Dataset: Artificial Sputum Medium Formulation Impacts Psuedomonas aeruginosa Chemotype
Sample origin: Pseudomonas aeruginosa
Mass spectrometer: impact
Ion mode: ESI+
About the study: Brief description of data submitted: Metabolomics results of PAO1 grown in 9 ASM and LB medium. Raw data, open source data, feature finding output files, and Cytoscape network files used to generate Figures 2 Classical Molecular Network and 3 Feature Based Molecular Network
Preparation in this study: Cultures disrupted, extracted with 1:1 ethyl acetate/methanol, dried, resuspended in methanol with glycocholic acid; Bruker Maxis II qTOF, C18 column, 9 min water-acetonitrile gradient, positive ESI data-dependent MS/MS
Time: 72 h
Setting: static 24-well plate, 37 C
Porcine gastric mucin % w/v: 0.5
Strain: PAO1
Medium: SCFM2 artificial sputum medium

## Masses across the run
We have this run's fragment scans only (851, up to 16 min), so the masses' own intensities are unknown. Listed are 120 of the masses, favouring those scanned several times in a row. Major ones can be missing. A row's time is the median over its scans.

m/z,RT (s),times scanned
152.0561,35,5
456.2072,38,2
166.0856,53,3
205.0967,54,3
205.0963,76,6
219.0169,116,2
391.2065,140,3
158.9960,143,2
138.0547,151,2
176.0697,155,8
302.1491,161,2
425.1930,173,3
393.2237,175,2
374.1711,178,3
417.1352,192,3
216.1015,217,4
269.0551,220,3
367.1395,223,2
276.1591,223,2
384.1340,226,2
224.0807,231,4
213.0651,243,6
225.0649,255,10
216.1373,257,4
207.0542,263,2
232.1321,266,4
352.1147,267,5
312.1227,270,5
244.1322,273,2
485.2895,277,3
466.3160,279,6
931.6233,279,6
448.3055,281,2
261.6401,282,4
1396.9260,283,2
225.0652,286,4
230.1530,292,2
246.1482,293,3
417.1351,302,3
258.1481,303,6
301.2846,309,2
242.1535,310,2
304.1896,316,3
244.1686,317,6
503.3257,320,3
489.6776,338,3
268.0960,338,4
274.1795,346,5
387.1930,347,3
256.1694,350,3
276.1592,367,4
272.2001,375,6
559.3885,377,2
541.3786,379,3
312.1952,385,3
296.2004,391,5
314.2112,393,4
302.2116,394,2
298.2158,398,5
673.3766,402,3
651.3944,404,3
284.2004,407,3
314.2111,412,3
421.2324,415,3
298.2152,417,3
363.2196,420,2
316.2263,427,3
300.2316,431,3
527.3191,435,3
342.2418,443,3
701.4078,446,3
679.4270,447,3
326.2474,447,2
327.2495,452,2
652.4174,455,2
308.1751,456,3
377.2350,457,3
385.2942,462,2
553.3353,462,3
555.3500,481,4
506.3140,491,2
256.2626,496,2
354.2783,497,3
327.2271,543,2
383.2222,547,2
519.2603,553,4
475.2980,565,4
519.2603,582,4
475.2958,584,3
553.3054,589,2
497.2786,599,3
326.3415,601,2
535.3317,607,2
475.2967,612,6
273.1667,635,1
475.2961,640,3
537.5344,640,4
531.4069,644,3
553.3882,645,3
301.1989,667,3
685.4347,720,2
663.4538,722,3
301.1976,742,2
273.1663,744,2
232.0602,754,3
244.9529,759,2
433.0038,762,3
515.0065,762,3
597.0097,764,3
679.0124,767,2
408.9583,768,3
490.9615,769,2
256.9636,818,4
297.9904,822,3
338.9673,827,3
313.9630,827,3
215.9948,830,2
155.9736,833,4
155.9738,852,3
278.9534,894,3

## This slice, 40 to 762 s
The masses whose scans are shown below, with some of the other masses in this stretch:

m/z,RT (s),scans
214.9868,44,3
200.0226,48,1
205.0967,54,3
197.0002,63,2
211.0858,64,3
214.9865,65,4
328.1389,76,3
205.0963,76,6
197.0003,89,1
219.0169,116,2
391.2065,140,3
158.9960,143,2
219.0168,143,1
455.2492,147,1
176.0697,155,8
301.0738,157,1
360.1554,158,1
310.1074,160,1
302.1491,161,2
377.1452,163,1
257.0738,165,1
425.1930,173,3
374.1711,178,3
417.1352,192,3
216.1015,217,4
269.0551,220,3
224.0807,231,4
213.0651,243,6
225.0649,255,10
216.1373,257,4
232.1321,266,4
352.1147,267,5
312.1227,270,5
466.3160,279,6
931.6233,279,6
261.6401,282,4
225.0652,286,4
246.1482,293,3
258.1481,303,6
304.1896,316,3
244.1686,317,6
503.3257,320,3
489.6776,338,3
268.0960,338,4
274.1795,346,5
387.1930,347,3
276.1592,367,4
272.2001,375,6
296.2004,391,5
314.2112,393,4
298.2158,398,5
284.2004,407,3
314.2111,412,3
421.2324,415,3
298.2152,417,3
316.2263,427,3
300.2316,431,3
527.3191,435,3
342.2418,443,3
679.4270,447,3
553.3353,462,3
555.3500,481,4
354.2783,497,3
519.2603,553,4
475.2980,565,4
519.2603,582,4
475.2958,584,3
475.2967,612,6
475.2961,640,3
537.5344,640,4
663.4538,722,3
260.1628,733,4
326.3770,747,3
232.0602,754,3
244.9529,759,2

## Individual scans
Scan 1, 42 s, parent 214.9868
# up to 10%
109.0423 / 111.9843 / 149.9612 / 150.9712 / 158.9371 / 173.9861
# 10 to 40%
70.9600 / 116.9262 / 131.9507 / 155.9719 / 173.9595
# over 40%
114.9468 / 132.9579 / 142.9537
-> Likely inorganic or metal-containing ion.

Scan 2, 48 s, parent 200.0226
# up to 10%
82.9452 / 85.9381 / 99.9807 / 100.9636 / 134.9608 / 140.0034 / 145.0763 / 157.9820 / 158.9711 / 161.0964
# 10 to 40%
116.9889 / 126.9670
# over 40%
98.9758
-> Likely inorganic or metal-containing ion.

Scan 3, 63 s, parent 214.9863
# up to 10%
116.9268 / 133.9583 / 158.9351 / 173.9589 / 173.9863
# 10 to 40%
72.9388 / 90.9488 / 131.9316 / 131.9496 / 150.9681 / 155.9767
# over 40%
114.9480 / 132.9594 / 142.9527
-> Likely inorganic or metal-containing ion.

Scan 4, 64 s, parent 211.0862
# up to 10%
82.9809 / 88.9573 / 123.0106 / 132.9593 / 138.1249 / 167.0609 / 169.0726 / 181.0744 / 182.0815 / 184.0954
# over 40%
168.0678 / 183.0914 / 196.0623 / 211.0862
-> [M+H]+ of C13H10N2O, probably Pyocyanin, C[n+]1c2ccccc2nc2c([O-])cccc21. A better scan would help confirm this.
Fragment ions: 168.0678 C11H8N2+•; 183.0914 C12H11N2+; 196.0623 C12H8N2O+•; 211.0862 precursor
Chance of each structure: Pyocyanin, C[n+]1c2ccccc2nc2c([O-])cccc21 as [M+H]+: 70%; C[n+]1c2ccccc2nc2cc(O)ccc21 as [M]+: 8%; not listed: 22%

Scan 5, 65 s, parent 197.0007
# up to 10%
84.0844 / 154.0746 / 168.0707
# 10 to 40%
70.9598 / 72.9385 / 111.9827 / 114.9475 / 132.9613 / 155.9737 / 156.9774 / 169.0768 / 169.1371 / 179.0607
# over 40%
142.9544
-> Likely inorganic or metal-containing ion.

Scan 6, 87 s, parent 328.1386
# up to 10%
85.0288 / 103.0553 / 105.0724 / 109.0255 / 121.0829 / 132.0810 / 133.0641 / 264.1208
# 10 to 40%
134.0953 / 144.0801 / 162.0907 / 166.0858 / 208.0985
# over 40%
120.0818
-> Likely formula C15H21NO7 ([M+H]+, ion C15H22NO7+).

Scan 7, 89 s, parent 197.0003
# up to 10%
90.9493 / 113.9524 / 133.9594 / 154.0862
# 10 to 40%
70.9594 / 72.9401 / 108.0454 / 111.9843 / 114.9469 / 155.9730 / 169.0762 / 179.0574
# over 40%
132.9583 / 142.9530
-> Likely inorganic or metal-containing ion.

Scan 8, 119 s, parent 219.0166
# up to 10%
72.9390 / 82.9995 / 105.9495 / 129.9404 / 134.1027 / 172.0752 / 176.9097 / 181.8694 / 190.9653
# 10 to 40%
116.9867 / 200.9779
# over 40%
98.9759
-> Likely inorganic or metal-containing ion.

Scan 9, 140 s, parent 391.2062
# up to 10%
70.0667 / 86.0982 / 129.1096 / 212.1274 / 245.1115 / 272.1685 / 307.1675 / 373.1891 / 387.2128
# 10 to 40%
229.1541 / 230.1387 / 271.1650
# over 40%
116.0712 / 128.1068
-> Likely formula C17H30N2O8 ([M+H]+, ion C17H31N2O8+). A better scan would help confirm this.
Fragment ions: 116.0712 C5H10NO2+; 128.1068 C7H14NO+; 212.1274 C11H18NO3+; 229.1541 C11H21N2O3+; 230.1387 C11H20NO4+; 245.1115 C10H17N2O5+; 271.1650 C13H23N2O4+

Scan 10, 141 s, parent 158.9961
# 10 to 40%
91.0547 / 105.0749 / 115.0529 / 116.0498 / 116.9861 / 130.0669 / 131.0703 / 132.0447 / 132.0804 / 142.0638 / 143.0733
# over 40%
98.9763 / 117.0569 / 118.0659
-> Probably not a sample metabolite as such: iron adduct ion, FeC2H7N4O+.

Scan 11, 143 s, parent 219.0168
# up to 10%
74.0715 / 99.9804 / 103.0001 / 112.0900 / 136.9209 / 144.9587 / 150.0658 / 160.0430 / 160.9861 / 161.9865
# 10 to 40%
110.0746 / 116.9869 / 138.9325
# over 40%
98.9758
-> Likely inorganic or metal-containing ion. A better scan would help confirm this.

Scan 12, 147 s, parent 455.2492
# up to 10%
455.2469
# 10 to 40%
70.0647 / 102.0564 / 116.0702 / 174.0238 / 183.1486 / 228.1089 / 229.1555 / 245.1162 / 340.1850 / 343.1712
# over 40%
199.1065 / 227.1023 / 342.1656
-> Likely formula C21H34N4O7 ([M+H]+, ion C21H35N4O7+). A better scan would help confirm this.
Fragment ions: 70.0647 C4H8N+; 116.0702 C5H10NO2+; 183.1486 C10H19N2O+; 199.1065 C9H15N2O3+; 227.1023 C10H15N2O4+; 228.1089 C10H16N2O4+•; 229.1555 C14H19N3+•; 245.1162 C15H17O3+; 340.1850 C16H26N3O5+; 342.1656 C15H24N3O6+; 455.2469 precursor
Chance of each structure for C21H34N4O7 [M+H]+: CCC(C)C(N)C(=O)N1CCCC1C(=O)NC(CCC(=O)O)C(=O)N1CCCC1C(=O)O (in silico): 7%; CC(C)CC(N)C(=O)N1CCCC1C(=O)NC(CCC(=O)O)C(=O)N1CCCC1C(=O)O (in silico): 3%; not listed: 90%

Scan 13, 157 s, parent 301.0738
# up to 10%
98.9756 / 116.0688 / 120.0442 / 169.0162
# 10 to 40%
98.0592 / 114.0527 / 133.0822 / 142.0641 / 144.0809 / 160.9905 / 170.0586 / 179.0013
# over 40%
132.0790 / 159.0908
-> Fragments with one fitting formula: 159.0908 C10H11N2+, 144.0809 C10H10N+, 142.0641 C10H8N+. Commonly read as 159.0908 (tryptophan immonium), though other structures fit.

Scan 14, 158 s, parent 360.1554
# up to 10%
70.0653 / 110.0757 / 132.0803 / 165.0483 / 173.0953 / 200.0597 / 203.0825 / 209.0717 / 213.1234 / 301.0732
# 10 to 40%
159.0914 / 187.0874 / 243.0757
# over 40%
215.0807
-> Fragments with one fitting formula: 159.0914 C10H11N2+, 132.0803 C9H10N+, 70.0653 C4H8N+. Commonly read as 159.0914 (tryptophan immonium), though other structures fit.

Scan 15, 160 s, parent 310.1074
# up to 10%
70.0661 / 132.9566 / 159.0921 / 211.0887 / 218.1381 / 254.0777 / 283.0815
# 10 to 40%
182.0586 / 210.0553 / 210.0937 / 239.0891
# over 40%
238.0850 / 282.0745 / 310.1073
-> Tentative composition C18H16NO4+.
Fragment ions: 182.0586 C12H8NO+; 210.0553 C13H8NO2+; 238.0850 C15H12NO2+; 282.0745 C16H12NO4+; 310.1073 precursor

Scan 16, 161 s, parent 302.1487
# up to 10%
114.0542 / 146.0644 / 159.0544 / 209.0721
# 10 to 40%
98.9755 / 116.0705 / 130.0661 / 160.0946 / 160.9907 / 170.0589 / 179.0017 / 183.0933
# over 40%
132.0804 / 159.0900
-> The ion is C16H20N3O3+.

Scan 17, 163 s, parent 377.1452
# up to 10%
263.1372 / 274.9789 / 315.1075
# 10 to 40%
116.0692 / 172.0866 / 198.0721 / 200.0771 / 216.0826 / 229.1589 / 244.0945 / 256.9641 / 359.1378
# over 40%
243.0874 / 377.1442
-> [M+H]+ of C17H20N4O6; best candidate, uncertain: Riboflavin, Cc1cc2nc3c(=O)[nH]c(=O)nc-3n(CC(O)C(O)C(O)CO)c2cc1C.
Fragment ions: 172.0866 C10H10N3+; 198.0721 C4H12N3O6+; 243.0874 C12H11N4O2+; 263.1372 C14H19N2O3+; 315.1075 C15H15N4O4+; 377.1442 precursor
Chance of each structure for C17H20N4O6 [M+H]+: Riboflavin, Cc1cc2nc3c(=O)[nH]c(=O)nc-3n(CC(O)C(O)C(O)CO)c2cc1C: 58%; Cc1ccc2c(nc3c(=O)[nH]c(=O)nc-3n2CC(O)C(O)C(O)CO)c1C: 6%; not listed: 36%

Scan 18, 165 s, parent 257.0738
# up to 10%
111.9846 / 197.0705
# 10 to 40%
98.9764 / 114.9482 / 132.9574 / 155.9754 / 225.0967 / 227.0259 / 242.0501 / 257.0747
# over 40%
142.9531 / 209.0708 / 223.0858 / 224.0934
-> Mass differences fit H2S to 223.0858, CH4S to 209.0708. Ranked ion formulas (unconfirmed): C14H13N2OS+, score 0.30.

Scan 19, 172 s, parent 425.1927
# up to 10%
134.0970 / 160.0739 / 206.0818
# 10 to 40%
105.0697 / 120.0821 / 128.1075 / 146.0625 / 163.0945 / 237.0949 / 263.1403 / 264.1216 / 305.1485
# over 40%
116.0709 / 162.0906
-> Tentative composition C20H29N2O8+. A better scan would help confirm this.
Fragment ions: 105.0697 C8H9+; 116.0709 C5H10NO2+; 128.1075 C7H14NO+; 134.0970 C9H12N+; 162.0906 C10H12NO+; 237.0949 C9H17O7+; 264.1216 C14H18NO4+; 305.1485 C16H21N2O4+

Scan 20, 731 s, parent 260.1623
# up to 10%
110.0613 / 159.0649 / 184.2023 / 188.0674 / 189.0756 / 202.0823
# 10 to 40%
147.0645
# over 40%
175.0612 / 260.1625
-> Tentative composition C16H22NO2+. A better scan would help confirm this.

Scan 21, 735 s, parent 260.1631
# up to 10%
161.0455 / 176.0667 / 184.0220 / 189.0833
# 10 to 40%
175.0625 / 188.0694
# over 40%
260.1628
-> [M+H]+ of C16H21NO2; best candidate, uncertain: 2-heptyl-3-hydroxy-4(1H)-Quinolone, CCCCCCCc1nc2ccccc2c(O)c1O.
Fragment ions: 175.0625 C10H9NO2+•; 188.0694 C11H10NO2+; 260.1628 precursor
Chance of each structure for C16H21NO2 [M+H]+: 2-heptyl-3-hydroxy-4(1H)-Quinolone, CCCCCCCc1nc2ccccc2c(O)c1O: 60%; 2-heptan-2-yl-3-hydroxy-1H-quinolin-4-one, CCCCCC(C)c1[nH]c2ccccc2c(=O)c1O: 5%; not listed: 35%

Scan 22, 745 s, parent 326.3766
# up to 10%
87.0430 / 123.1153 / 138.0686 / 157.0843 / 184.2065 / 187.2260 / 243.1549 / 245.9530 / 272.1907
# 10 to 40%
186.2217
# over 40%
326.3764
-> Tentatively Didecyl-dimethylammonium, CCCCCCCCCC[N+](C)(C)CCCCCCCCCC or a related isomer (C22H48N, [M]+).
Fragment ions: 186.2217 C12H28N+; 326.3764 precursor

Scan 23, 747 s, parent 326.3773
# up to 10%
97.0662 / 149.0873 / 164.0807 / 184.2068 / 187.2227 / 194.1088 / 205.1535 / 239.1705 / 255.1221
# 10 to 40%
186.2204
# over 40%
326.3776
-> Tentatively Didecyl-dimethylammonium, CCCCCCCCCC[N+](C)(C)CCCCCCCCCC or a related isomer (C22H48N, [M]+).
Fragment ions: 186.2204 C12H28N+; 326.3776 precursor

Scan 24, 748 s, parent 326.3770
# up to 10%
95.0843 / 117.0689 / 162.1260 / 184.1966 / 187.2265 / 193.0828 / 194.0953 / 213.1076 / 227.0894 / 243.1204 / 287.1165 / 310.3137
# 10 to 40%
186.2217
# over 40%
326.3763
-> Tentatively Didecyl-dimethylammonium, CCCCCCCCCC[N+](C)(C)CCCCCCCCCC or a related isomer (C22H48N, [M]+).

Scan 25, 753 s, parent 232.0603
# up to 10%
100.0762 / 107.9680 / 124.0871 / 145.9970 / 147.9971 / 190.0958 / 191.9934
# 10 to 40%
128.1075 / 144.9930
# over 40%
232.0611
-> [M+Na]+ of C7H15NO4S, probably 3[N-Morpholino]propane sulfonic acid, O=S(=O)(O)CCCN1CCOCC1. A better scan would help confirm this.
Fragment ions: 100.0762 C5H10NO+ methylene-morpholinium; 128.1075 C7H14NO+ from *CCCN1CCOCC1; 144.9930 C3H6NaO3S+; 232.0611 precursor
Chance of each structure for C7H15NO4S [M+Na]+: 3[N-Morpholino]propane sulfonic acid, O=S(=O)(O)CCCN1CCOCC1: 87%; not listed: 13%

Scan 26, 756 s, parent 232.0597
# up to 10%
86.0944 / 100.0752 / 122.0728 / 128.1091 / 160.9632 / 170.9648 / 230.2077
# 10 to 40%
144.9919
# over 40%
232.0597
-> [M+Na]+ of C7H15NO4S, probably 3[N-Morpholino]propane sulfonic acid, O=S(=O)(O)CCCN1CCOCC1. A better scan would help confirm this.
Fragment ions: 100.0752 C5H10NO+ methylene-morpholinium; 144.9919 C3H6NaO3S+; 232.0597 precursor
Chance of each structure for C7H15NO4S [M+Na]+: 3[N-Morpholino]propane sulfonic acid, O=S(=O)(O)CCCN1CCOCC1: 87%; not listed: 13%

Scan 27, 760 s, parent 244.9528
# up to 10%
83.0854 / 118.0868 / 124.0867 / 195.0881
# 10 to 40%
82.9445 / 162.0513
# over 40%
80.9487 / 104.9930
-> Likely inorganic or metal-containing ion.

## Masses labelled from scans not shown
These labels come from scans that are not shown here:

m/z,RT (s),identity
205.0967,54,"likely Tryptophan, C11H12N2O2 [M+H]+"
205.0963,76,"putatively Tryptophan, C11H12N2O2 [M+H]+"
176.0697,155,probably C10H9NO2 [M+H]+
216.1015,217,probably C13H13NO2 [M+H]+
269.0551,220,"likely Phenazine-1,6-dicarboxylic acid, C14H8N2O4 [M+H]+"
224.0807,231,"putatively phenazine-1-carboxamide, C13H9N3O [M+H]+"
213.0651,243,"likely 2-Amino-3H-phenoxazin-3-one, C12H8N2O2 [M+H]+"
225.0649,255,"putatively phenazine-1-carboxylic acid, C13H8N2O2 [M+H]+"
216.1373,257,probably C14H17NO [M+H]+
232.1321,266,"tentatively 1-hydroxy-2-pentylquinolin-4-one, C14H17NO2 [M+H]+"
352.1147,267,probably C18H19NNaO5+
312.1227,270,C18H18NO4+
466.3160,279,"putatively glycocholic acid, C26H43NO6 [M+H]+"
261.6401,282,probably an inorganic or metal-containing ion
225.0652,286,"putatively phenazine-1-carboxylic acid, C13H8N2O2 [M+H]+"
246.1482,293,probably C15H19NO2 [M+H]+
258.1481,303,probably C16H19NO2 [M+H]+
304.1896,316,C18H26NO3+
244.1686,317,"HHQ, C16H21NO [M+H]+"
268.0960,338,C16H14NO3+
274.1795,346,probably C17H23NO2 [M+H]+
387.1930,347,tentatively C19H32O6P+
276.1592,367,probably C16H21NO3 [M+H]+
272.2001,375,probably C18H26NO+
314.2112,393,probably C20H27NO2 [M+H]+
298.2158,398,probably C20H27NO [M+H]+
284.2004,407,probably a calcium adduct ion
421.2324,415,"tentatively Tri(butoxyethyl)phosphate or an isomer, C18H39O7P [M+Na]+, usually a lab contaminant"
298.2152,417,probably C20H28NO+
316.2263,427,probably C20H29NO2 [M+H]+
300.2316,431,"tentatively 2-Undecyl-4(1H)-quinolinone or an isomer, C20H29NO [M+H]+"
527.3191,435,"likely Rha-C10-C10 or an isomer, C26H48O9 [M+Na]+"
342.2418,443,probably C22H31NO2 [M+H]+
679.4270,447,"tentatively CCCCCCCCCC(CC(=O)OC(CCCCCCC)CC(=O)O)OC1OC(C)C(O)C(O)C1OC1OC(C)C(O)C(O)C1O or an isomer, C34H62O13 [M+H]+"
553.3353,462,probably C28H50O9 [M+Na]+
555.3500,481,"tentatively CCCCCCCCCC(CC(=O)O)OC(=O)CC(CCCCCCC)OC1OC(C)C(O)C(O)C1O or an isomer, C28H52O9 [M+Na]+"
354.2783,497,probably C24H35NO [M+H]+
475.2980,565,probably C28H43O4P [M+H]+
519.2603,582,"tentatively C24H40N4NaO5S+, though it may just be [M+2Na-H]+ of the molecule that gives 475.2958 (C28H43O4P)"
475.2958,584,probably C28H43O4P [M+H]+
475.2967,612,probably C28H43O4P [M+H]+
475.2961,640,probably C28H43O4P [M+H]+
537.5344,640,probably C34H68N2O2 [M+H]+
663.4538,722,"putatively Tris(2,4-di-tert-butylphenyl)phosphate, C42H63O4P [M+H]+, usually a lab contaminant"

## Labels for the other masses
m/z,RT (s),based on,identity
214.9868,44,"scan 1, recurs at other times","probably an inorganic or metal-containing ion (perhaps background, or a peak's tail)"
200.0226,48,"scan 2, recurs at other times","probably an inorganic or metal-containing ion (perhaps background, or a peak's tail)"
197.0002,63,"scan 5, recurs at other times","probably an inorganic or metal-containing ion (perhaps background, or a peak's tail)"
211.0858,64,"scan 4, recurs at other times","likely Pyocyanin, C13H10N2O [M+H]+ (perhaps background, or a peak's tail)"
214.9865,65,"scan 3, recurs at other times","probably an inorganic or metal-containing ion (perhaps background, or a peak's tail)"
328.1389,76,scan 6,probably C15H21NO7 [M+H]+
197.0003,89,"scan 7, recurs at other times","probably an inorganic or metal-containing ion (perhaps background, or a peak's tail)"
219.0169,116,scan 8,probably an inorganic or metal-containing ion
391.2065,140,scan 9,probably C17H30N2O8 [M+H]+
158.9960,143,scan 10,probably an iron adduct ion
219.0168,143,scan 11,probably an inorganic or metal-containing ion
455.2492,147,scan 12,probably C21H34N4O7 [M+H]+
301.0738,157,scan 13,no label
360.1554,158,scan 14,no label
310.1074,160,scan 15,tentatively C18H16NO4+
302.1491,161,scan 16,probably C16H20N3O3+
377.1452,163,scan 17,"tentatively Riboflavin, C17H20N4O6 [M+H]+"
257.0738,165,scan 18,no label
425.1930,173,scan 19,tentatively C20H29N2O8+
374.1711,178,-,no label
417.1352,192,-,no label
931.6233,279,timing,probably [2M+H]+ of the molecule that gives 466.3160 (putatively glycocholic acid)
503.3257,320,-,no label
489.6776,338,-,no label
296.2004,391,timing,probably [M+H-H2O]+ of the molecule that gives 314.2112 (C20H27NO2)
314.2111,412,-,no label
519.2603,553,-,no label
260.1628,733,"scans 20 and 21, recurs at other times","tentatively 2-heptyl-3-hydroxy-4(1H)-Quinolone, C16H21NO2 [M+H]+ (perhaps background, or a peak's tail)"
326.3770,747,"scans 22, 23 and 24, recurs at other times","tentatively Didecyl-dimethylammonium or an isomer, C22H48N [M]+, usually a lab contaminant (perhaps background, or a peak's tail)"
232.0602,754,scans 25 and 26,"likely 3[N-Morpholino]propane sulfonic acid, C7H15NO4S [M+Na]+, usually a lab contaminant"
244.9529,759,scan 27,probably an inorganic or metal-containing ion

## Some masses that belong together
- At 279 s, 2 masses probably come from one molecule, putatively glycocholic acid (C26H43NO6): 466.3160 [M+H]+ and 931.6233 [2M+H]+.
- At 393 s, 2 masses probably come from one molecule, C20H27NO2: 314.2112 [M+H]+ and 296.2004 [M+H-H2O]+.